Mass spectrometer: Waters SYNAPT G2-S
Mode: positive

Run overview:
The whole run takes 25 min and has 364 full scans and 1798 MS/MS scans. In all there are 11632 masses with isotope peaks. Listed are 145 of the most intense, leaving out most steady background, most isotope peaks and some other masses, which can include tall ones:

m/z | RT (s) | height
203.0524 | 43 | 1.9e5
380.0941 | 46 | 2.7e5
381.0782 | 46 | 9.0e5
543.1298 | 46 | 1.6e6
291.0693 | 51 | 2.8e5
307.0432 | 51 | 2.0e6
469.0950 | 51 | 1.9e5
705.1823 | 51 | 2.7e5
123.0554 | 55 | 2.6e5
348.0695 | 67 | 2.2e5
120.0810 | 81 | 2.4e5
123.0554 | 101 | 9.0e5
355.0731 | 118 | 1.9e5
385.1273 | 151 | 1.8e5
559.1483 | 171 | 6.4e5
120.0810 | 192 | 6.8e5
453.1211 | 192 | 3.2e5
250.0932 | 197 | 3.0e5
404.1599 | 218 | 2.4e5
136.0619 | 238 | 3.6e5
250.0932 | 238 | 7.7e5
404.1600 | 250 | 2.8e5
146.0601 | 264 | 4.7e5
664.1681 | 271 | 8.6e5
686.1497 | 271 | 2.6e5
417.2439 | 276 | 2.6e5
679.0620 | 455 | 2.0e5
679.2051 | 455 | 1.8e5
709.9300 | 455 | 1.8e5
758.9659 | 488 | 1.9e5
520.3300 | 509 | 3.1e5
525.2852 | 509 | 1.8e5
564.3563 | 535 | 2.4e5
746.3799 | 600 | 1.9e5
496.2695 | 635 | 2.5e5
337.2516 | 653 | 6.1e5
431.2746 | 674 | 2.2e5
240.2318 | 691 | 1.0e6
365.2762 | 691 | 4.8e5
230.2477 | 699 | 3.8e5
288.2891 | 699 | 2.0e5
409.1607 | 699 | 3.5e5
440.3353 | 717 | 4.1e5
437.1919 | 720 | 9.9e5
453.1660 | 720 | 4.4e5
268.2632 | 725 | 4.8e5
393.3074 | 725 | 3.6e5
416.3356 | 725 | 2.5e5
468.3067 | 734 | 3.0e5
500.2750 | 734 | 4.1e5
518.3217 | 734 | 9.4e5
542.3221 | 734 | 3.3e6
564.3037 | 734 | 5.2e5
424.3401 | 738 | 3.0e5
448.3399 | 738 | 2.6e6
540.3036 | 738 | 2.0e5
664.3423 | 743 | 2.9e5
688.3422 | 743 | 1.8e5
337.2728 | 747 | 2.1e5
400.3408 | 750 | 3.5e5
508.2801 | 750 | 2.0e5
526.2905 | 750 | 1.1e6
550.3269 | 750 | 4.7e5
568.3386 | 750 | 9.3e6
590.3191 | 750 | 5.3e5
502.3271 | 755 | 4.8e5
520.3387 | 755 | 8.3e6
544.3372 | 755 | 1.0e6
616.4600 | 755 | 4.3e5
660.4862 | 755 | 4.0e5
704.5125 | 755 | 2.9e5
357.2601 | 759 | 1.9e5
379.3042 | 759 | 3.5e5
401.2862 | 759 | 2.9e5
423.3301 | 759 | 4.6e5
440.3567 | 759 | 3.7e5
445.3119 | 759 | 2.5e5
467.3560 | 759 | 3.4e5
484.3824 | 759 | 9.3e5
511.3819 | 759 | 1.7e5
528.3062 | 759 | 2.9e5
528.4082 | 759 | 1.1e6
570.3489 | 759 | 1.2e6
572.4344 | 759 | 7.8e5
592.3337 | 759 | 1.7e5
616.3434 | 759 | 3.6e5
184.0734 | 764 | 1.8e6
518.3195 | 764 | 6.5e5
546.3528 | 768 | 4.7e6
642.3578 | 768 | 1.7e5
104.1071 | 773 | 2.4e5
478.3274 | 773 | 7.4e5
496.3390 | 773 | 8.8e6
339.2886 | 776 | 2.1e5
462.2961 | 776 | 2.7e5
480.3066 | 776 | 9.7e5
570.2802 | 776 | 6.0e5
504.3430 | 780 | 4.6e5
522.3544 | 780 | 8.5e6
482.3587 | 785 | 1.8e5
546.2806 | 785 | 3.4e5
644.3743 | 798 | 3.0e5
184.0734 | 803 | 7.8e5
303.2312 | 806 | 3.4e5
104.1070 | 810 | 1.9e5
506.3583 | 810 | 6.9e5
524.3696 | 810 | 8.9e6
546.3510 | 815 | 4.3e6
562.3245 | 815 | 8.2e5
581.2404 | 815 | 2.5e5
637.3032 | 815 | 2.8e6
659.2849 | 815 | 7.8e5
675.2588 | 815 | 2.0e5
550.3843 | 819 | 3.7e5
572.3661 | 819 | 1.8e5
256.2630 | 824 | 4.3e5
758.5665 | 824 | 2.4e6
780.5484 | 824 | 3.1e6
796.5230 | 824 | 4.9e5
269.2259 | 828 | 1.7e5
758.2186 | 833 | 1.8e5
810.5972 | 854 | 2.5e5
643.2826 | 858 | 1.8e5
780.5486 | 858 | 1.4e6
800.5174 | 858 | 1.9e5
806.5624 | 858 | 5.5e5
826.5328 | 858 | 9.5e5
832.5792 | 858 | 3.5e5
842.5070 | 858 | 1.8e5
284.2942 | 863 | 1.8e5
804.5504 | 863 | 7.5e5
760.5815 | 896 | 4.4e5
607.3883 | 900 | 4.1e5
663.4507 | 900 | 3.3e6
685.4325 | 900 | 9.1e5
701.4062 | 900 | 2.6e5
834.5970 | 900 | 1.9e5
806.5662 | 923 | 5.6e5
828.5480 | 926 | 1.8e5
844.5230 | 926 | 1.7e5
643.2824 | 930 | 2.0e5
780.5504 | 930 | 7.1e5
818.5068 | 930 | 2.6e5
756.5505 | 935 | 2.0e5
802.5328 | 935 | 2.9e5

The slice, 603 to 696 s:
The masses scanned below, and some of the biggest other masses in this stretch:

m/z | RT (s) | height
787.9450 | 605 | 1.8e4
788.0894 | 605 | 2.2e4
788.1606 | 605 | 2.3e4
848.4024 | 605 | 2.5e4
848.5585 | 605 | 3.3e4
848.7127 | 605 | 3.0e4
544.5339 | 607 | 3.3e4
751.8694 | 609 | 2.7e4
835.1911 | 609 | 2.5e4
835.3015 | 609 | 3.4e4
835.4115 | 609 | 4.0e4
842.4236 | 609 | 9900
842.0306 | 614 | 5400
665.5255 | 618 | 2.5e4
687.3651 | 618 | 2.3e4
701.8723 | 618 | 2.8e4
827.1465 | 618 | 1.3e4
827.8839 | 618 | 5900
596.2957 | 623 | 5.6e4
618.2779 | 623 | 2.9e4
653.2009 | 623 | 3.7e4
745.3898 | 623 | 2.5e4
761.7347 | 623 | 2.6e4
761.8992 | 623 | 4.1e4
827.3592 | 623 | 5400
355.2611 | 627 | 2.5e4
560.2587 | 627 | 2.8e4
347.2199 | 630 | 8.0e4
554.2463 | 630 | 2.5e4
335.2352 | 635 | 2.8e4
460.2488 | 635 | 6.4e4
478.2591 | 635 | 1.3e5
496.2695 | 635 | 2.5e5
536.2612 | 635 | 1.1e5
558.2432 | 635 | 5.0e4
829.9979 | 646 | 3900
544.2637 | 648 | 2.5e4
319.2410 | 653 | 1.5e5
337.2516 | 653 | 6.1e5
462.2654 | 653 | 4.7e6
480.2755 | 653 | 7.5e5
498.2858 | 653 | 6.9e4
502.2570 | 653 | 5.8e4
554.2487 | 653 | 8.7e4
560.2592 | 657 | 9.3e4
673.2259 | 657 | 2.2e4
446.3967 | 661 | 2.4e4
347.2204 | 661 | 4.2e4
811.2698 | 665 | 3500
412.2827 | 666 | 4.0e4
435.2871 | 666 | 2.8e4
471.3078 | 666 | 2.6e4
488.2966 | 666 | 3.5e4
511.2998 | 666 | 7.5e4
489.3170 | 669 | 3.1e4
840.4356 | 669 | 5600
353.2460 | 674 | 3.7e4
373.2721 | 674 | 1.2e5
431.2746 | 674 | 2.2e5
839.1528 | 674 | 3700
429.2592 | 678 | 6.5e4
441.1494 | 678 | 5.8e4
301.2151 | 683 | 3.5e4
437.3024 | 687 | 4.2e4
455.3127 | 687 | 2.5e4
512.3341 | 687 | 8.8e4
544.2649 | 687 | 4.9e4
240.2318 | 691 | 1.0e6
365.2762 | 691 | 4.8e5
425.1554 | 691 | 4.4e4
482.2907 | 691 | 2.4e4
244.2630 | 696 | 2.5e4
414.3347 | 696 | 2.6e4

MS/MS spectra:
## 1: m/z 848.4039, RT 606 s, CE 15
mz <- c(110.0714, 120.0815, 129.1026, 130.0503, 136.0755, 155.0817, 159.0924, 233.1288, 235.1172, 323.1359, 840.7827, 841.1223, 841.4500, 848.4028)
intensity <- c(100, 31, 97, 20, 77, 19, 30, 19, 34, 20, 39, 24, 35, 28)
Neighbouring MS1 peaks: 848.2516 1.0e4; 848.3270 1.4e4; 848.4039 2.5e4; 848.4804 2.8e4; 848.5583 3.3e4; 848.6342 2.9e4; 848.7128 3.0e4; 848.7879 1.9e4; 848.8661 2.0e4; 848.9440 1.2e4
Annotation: Low-mass fragments fit 130.0503 C5H8NO3+, 120.0815 C8H10N+. No formula scored well. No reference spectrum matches. The spectrum may be mixed.

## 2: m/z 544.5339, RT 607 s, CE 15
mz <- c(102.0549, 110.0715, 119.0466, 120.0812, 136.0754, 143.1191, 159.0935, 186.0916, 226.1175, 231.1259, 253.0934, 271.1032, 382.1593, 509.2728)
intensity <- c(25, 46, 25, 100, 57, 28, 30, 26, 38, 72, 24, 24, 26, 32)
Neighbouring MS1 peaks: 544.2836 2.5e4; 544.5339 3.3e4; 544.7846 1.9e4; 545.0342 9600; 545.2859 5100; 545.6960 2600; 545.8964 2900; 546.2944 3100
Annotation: Low-mass fragments fit 143.1191 C7H15N2O+, 120.0812 C8H10N+, 102.0549 C4H8NO2+. No formula scored well. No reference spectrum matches. The spectrum may be mixed.

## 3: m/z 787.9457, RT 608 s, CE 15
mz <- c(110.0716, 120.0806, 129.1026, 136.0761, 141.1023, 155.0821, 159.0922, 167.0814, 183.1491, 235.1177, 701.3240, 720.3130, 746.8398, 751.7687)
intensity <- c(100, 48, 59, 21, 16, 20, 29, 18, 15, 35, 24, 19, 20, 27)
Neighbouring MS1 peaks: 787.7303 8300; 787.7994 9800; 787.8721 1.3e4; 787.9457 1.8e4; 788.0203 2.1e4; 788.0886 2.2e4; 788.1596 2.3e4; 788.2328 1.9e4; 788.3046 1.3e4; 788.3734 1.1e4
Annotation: Low-mass fragments fit 120.0806 C8H10N+. No formula scored well. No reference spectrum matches. The spectrum may be mixed.

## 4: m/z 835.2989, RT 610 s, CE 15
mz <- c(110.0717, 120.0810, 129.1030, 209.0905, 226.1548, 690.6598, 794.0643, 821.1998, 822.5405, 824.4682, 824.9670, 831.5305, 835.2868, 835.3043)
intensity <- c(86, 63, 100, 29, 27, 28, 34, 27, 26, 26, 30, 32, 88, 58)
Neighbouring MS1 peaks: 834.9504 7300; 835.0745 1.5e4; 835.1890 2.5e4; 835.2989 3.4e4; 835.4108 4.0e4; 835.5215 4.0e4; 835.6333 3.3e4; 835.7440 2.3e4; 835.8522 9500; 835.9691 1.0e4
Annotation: Low-mass fragments fit 129.1030 C6H13N2O+, 120.0810 C8H10N+. No formula scored well. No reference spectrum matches. The spectrum may be mixed.

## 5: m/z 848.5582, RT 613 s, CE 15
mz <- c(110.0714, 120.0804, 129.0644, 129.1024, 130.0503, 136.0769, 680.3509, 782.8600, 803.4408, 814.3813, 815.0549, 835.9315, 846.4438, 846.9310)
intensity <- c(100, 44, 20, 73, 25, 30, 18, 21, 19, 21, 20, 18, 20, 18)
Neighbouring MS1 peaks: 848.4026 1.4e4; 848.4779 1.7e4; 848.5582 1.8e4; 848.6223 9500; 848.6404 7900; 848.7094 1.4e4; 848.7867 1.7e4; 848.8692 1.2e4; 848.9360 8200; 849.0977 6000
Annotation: Low-mass fragments fit 136.0769 C8H10NO+, 130.0503 C5H8NO3+, 120.0804 C8H10N+. No formula scored well. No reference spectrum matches. The spectrum may be mixed.

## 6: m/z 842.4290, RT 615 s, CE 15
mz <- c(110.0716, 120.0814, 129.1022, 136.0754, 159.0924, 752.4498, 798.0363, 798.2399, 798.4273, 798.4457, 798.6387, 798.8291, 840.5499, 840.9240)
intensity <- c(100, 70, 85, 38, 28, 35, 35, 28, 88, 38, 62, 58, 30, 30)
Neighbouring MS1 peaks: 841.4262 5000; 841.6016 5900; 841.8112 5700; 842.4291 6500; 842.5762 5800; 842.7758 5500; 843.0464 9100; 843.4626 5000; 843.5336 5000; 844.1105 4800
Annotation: Precursor loses CO2 to 798.4457. Low-mass fragments fit 120.0814 C8H10N+. No formula scored well. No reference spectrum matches. The spectrum may be mixed.

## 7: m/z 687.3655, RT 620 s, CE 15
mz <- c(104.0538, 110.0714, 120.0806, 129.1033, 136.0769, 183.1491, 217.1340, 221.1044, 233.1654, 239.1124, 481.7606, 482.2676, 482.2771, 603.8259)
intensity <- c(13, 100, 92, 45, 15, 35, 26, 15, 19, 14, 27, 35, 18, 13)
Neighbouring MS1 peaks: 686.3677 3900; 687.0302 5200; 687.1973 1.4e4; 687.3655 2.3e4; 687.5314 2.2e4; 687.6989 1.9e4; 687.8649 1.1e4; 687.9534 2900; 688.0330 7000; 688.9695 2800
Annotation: Low-mass fragments fit 136.0769 C8H10NO+, 129.1033 C6H13N2O+, 120.0806 C8H10N+. No formula scored well. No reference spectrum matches. The spectrum may be mixed.

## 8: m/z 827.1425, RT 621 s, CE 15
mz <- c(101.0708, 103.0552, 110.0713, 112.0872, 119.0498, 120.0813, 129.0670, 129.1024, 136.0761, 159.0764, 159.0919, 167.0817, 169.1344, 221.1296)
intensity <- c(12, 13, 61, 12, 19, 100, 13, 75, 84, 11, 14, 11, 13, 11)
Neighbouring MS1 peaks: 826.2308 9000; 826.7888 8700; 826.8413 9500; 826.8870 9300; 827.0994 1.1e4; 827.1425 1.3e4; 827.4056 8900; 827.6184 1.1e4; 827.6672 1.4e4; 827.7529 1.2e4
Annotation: Low-mass fragments fit 169.1344 C9H17N2O+, 120.0813 C8H10N+, 103.0552 C8H7+, 101.0708 C4H9N2O+. No formula scored well. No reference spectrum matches. The spectrum may be mixed.

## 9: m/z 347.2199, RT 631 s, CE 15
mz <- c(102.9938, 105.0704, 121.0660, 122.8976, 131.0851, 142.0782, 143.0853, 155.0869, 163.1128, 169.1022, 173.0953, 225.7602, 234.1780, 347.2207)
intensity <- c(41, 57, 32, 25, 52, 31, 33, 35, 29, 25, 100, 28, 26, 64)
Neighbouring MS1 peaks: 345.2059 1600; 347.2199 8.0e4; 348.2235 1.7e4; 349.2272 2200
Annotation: Ion formula C21H31O4+; adduct and structure open. Estimated probability 0.93.
Peak formulas, by exact mass: 105.0704 = C8H9+ | 121.0660 = C8H9O+ | 131.0851 = C10H11+ | 143.0853 = C11H11+ | 155.0869 = C12H11+ | 163.1128 = C11H15O+ | 169.1022 = C13H13+ | 173.0953 = C12H13O+ | 347.2207 = precursor

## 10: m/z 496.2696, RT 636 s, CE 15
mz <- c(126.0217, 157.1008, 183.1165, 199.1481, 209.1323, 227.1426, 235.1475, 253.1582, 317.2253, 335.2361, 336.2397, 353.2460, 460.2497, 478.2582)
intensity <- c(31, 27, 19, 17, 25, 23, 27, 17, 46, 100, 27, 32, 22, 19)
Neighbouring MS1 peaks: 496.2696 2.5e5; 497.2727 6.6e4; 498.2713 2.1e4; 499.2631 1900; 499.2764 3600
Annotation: Ion formula C26H42NO6S+; adduct and structure open. Estimated probability 1.00. Class: Steroids and steroid derivatives.
Peak formulas, by exact mass: 126.0217 = C2H8NO3S+ | 157.1008 = C12H13+ | 183.1165 = C14H15+ | 199.1481 = C15H19+ | 209.1323 = C16H17+ | 227.1426 = C16H19O+ | 235.1475 = C18H19+ | 253.1582 = C18H21O+ | 317.2253 = C24H29+ | 335.2361 = C24H31O+ | 353.2460 = C24H33O2+ | 460.2497 = C26H38NO4S+ (loss of 2 H2O)

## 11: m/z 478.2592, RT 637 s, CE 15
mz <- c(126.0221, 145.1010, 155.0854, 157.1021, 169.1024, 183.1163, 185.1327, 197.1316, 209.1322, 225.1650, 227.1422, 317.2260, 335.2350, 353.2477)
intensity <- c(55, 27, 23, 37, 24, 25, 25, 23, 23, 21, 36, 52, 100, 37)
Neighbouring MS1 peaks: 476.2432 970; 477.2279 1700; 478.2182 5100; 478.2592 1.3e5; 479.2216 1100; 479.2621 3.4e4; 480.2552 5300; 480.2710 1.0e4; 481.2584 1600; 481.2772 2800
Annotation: Appears at about the same time as scan 10, and the two masses fit one molecule, C26H41NO6S, as [M+H]+ there and [M+H-H2O]+ here. That would make the ion C26H40NO5S+.
Peak formulas, by exact mass: 126.0221 = C2H8NO3S+ | 145.1010 = C11H13+ | 155.0854 = C12H11+ | 157.1021 = C12H13+ | 169.1024 = C13H13+ | 183.1163 = C14H15+ | 185.1327 = C14H17+ | 197.1316 = C15H17+ | 209.1322 = C16H17+ | 225.1650 = C17H21+ | 227.1422 = C16H19O+ | 317.2260 = C24H29+ | 335.2350 = C24H31O+ | 353.2477 = C24H33O2+

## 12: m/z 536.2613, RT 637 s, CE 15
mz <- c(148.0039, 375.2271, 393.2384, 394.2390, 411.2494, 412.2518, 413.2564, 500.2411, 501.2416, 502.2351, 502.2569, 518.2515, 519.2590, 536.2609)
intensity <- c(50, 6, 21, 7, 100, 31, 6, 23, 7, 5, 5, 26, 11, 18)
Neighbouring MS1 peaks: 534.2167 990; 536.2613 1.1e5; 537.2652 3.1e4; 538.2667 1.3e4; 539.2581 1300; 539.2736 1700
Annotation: Level 2: C26H43NO7S | [M+Na]+ | CC(CCC(=O)NCCS(=O)(=O)O)C1CCC2C3C(O)CC4CC(=O)CCC4(C)C3CC(O)C12C.
Peak formulas, by exact mass: 411.2494 = C24H36NaO4+ | 518.2515 = C26H41NNaO6S+ (loss of H2O) | 536.2609 = precursor

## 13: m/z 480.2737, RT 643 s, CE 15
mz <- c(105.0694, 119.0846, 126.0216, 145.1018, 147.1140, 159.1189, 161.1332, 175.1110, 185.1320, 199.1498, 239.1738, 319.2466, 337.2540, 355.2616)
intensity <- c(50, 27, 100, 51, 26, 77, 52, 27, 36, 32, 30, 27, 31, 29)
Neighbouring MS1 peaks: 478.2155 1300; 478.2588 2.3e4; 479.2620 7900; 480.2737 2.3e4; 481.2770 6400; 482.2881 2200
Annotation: Best ion formula, uncertain: C26H42NO5S+. Estimated probability 0.65. Class: Steroids and steroid derivatives.
Peak formulas, by exact mass: 105.0694 = C8H9+ | 119.0846 = C9H11+ | 126.0216 = C2H8NO3S+ | 145.1018 = C11H13+ | 161.1332 = C12H17+ | 175.1110 = C12H15O+ | 185.1320 = C14H17+ | 355.2616 = C24H35O2+

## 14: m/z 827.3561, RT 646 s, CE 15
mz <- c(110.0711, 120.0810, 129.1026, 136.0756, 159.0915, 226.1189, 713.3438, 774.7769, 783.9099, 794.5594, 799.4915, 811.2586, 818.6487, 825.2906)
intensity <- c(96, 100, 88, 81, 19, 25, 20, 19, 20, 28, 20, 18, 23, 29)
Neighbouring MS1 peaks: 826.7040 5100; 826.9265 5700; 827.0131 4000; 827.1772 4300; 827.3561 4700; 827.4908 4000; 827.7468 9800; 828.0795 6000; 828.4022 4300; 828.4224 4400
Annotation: Low-mass fragments fit 159.0915 C10H11N2+, 120.0810 C8H10N+. No formula scored well. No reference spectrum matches. The spectrum may be mixed.

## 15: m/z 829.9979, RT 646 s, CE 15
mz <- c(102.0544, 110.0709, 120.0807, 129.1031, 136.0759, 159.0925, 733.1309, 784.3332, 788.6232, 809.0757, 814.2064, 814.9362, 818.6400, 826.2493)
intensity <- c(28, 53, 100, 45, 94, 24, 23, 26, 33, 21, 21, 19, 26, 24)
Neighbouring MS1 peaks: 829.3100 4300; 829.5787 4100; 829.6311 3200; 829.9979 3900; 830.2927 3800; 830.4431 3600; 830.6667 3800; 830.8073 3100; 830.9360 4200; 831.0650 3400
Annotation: Low-mass fragments fit 129.1031 C6H13N2O+, 120.0807 C8H10N+, 102.0544 C4H8NO2+. No formula scored well. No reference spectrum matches. The spectrum may be mixed.

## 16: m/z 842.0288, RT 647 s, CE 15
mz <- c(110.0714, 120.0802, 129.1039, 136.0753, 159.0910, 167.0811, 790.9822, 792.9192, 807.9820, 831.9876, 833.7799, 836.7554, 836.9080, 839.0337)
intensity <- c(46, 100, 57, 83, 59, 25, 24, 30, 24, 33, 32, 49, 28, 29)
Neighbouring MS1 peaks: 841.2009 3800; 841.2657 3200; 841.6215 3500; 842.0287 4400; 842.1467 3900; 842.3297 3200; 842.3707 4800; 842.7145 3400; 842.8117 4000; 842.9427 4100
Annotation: No formula scored well. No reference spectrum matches. The spectrum may be mixed.

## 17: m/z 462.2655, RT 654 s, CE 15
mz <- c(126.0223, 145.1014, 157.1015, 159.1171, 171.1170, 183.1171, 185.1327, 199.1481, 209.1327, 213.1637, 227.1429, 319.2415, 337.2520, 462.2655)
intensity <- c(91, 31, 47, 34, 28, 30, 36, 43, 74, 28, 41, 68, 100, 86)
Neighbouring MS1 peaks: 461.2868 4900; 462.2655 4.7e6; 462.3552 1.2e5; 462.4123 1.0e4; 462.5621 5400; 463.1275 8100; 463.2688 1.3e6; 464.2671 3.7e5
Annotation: Comes out with scan 13, and the two masses fit one molecule, C26H41NO5S, as [M+H]+ there and [M+H-H2O]+ here. So this ion is probably C26H40NO4S+.
Peak formulas, by exact mass: 126.0223 = C2H8NO3S+ | 145.1014 = C11H13+ | 157.1015 = C12H13+ | 159.1171 = C12H15+ | 171.1170 = C13H15+ | 183.1171 = C14H15+ | 185.1327 = C14H17+ | 199.1481 = C15H19+ | 209.1327 = C16H17+ | 213.1637 = C16H21+ | 227.1429 = C16H19O+ | 319.2415 = C24H31+ | 337.2520 = C24H33O+ | 462.2655 = precursor

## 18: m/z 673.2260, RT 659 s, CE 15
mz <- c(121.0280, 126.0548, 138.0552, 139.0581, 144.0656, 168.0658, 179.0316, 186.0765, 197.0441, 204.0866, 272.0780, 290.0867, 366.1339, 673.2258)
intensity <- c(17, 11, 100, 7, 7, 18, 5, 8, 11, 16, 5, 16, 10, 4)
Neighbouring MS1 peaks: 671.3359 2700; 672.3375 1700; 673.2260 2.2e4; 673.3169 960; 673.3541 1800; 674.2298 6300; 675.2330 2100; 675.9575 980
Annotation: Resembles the [M+H-H2O]+ spectrum of 6'-SLN (CC(=O)NC1C(O)OC(CO)C(OC2OC(COC3(C(=O)O)CC(O)C(NC(C)=O)C(C(O)C(O)CO)O3)C(O)C(O)C2O)C1O, m/z 657.2349); the precursor differs by +O. Ion formula C25H41N2O19+. Likely change: an extra oxygen (hydroxylated or oxidized form). The formula is firmer than the structure.
Peak formulas, by exact mass: 121.0280 = C7H5O2+ | 126.0548 = C6H8NO2+ | 138.0552 = C7H8NO2+ | 144.0656 = C6H10NO3+ | 168.0658 = C8H10NO3+ | 186.0765 = C8H12NO4+ | 197.0441 = C9H9O5+ | 204.0866 = C8H14NO5+ | 272.0780 = C11H14NO7+ | 290.0867 = C11H16NO8+ | 673.2258 = precursor

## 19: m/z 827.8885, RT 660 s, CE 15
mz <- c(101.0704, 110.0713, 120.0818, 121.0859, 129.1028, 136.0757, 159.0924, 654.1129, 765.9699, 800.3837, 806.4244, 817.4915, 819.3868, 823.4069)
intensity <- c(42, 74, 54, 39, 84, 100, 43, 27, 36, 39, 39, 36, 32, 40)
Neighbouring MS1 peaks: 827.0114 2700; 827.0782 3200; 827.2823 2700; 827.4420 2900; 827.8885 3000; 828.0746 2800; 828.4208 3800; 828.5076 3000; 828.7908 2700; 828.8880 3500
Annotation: Low-mass fragments fit 121.0859 C5H13O3+, 120.0818 C8H10N+, 101.0704 C4H9N2O+. No formula scored well. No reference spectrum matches. The spectrum may be mixed.

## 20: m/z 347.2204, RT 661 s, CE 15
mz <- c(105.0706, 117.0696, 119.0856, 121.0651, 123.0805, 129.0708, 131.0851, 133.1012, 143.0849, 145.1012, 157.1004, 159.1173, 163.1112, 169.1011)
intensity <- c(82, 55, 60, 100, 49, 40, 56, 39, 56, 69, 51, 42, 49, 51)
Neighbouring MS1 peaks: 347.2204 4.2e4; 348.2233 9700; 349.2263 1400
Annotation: Tentative: Corticosterone (C21H30O4, [M+H]+), CC12CCC(=O)C=C1CCC1C2C(O)CC2(C)C(C(=O)CO)CCC12, or a close isomer. Belongs to Steroids and steroid derivatives.
Peak formulas, by exact mass: 117.0696 = C9H9+ | 119.0856 = C9H11+ | 121.0651 = C8H9O+ | 123.0805 = C8H11O+ | 129.0708 = C10H9+ | 131.0851 = C10H11+ | 133.1012 = C10H13+ | 143.0849 = C11H11+ | 145.1012 = C11H13+ | 157.1004 = C12H13+ | 159.1173 = C12H15+ | 163.1112 = C11H15O+ | 169.1011 = C13H13+

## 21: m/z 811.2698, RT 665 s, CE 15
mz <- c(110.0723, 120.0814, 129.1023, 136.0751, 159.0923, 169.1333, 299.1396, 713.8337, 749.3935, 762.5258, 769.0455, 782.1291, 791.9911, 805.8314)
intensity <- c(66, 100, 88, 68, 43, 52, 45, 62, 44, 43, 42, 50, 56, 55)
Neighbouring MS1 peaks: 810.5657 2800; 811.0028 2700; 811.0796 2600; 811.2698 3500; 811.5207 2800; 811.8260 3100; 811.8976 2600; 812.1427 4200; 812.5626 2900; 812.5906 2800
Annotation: Low-mass fragments fit 120.0814 C8H10N+. No formula scored well. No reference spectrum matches. The spectrum may be mixed.

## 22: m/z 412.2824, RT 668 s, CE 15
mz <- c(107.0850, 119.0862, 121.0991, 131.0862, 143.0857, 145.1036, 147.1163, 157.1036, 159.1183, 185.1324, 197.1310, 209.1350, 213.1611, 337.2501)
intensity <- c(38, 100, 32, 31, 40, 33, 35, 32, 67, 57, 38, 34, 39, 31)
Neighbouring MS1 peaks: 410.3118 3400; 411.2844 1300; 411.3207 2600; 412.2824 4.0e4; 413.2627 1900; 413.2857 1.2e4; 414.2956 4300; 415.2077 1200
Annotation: Ion formula C26H38NO3+; adduct and structure open. This ion alone may not settle the call. Estimated probability 0.92.
Peak formulas, by exact mass: 107.0850 = C8H11+ | 119.0862 = C9H11+ | 131.0862 = C10H11+ | 143.0857 = C11H11+ | 147.1163 = C11H15+ | 185.1324 = C14H17+ | 197.1310 = C15H17+ | 337.2501 = C24H33O+ (loss of C2H5NO2)

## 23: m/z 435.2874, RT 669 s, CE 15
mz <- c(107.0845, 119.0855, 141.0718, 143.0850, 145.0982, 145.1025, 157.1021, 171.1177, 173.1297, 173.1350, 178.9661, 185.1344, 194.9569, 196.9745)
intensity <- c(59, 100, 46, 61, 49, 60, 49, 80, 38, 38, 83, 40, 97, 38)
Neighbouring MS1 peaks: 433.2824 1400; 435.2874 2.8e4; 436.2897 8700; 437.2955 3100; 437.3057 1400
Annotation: Best ion formula, uncertain: C29H39O3+. Much of the strong signal is not assigned to this ion.

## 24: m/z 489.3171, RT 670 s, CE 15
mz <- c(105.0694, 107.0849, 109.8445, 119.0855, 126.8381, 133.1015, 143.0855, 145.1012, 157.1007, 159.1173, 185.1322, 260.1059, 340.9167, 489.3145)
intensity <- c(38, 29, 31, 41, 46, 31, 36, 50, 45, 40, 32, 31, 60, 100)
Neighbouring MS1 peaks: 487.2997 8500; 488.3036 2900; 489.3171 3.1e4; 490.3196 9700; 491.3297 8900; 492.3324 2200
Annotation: Low-mass fragments fit 159.1173 C12H15+, 145.1012 C11H13+, 143.0855 C11H11+, 133.1015 C10H13+, 119.0855 C9H11+. No formula scored well. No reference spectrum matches.

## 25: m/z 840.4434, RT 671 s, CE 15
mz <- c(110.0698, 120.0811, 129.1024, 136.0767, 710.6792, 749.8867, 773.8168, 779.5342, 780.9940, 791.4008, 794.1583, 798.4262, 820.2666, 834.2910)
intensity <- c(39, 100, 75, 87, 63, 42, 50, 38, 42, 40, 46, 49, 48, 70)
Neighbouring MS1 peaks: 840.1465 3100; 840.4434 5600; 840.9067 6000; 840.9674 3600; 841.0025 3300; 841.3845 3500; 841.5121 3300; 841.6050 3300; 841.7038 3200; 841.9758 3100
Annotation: Low-mass fragments fit 136.0767 C8H10NO+, 120.0811 C8H10N+. No formula scored well. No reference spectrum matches. The spectrum may be mixed.

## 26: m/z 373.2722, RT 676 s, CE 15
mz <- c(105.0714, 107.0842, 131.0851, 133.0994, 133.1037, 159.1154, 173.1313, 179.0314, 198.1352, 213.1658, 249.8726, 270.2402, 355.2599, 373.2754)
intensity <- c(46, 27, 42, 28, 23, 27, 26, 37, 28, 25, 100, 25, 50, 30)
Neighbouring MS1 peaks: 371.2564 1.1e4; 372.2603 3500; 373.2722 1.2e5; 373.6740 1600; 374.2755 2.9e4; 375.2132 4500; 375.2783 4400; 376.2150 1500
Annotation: Ion formula C24H37O3+; adduct and structure open. A better scan would help confirm this.

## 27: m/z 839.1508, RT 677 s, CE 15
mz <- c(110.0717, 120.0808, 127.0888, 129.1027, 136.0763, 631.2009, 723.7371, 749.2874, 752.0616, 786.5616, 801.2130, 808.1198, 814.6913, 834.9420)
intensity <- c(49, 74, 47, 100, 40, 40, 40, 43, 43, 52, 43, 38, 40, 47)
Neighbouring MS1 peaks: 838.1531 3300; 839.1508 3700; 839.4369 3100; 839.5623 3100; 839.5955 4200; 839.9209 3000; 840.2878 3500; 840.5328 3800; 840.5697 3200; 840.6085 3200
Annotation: Low-mass fragments fit 120.0808 C8H10N+. No formula scored well. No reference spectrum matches. The spectrum may be mixed.

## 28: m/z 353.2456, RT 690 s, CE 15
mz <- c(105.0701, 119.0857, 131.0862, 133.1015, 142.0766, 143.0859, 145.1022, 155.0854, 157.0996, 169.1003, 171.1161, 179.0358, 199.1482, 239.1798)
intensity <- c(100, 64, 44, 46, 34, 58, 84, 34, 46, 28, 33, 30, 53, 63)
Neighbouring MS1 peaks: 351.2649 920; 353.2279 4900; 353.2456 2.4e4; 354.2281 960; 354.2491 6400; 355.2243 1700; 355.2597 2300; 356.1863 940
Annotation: Ion formula C24H33O2+; adduct and structure open. Estimated probability 0.95.
Peak formulas, by exact mass: 105.0701 = C8H9+ | 119.0857 = C9H11+ | 131.0862 = C10H11+ | 133.1015 = C10H13+ | 143.0859 = C11H11+ | 145.1022 = C11H13+ | 155.0854 = C12H11+ | 169.1003 = C13H13+ | 171.1161 = C13H15+ | 199.1482 = C15H19+ | 239.1798 = C18H23+

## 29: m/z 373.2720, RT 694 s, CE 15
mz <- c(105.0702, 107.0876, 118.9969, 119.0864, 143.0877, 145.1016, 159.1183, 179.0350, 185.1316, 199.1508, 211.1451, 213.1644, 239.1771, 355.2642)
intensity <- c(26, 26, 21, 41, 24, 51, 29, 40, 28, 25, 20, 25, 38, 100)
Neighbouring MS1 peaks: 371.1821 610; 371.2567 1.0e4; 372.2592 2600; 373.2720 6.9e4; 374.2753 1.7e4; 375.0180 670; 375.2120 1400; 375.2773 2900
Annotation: Ion formula C24H37O3+; adduct and structure open.

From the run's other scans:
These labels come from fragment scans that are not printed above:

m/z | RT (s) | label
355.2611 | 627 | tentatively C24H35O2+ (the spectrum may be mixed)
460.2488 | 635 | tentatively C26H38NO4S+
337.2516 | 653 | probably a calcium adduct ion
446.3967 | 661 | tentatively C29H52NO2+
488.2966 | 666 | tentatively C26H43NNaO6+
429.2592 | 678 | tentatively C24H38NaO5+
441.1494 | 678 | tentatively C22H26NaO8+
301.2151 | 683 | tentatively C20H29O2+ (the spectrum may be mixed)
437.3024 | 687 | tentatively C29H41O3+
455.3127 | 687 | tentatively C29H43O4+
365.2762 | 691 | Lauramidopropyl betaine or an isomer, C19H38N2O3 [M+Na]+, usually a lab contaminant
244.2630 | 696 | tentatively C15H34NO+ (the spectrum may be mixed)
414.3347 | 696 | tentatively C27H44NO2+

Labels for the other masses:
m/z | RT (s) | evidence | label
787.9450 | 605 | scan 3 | no label
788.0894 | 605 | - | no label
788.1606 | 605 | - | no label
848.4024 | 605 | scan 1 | no label
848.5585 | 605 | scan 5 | no label
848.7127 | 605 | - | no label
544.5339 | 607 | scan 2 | no label
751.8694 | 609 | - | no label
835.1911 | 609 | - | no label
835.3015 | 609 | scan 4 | no label
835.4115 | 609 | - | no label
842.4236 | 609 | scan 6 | no label
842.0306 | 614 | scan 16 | no label
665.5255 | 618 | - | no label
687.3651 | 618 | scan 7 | no label
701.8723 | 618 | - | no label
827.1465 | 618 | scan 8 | no label
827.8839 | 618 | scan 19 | no label
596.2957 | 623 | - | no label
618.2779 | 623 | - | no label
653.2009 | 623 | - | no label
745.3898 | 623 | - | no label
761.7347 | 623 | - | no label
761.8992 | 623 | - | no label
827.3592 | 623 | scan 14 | no label
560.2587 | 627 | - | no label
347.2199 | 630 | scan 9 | C21H31O4+
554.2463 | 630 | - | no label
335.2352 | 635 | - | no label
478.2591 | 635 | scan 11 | C26H40NO5S+
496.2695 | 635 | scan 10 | C26H42NO6S+
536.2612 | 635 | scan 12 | putatively CC(CCC(=O)NCCS(=O)(=O)O)C1CCC2C3C(O)CC4CC(=O)CCC4(C)C3CC(O)C12C, C26H43NO7S [M+Na]+
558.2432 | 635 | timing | probably [M+2Na-H]+ of the molecule that gives 536.2612 (C26H43NO7S)
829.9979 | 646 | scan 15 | no label
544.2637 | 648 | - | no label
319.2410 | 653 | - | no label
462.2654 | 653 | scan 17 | C26H40NO4S+
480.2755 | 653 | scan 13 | tentatively C26H42NO5S+
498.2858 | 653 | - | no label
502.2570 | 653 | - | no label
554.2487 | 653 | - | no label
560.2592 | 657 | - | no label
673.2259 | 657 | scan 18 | C25H41N2O19+
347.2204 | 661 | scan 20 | tentatively Corticosterone or an isomer, C21H30O4 [M+H]+
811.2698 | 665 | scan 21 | no label
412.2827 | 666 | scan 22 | probably C26H38NO3+
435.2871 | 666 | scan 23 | tentatively C29H39O3+ (the spectrum may be mixed)
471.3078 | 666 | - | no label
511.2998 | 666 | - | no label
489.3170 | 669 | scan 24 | no label
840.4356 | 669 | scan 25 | no label
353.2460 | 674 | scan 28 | C24H33O2+
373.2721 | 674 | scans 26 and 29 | probably C24H37O3+
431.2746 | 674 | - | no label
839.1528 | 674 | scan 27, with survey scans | probably an isotope peak of 838.8040
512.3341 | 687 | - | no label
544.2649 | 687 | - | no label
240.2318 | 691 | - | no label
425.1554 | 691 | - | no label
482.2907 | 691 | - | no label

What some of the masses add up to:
- At 635 s, 2 masses probably come from one molecule, putatively CC(CCC(=O)NCCS(=O)(=O)O)C1CCC2C3C(O)CC4CC(=O)CCC4(C)C3CC(O)C12C (C26H43NO7S): 536.2612 [M+Na]+ and 558.2432 [M+2Na-H]+.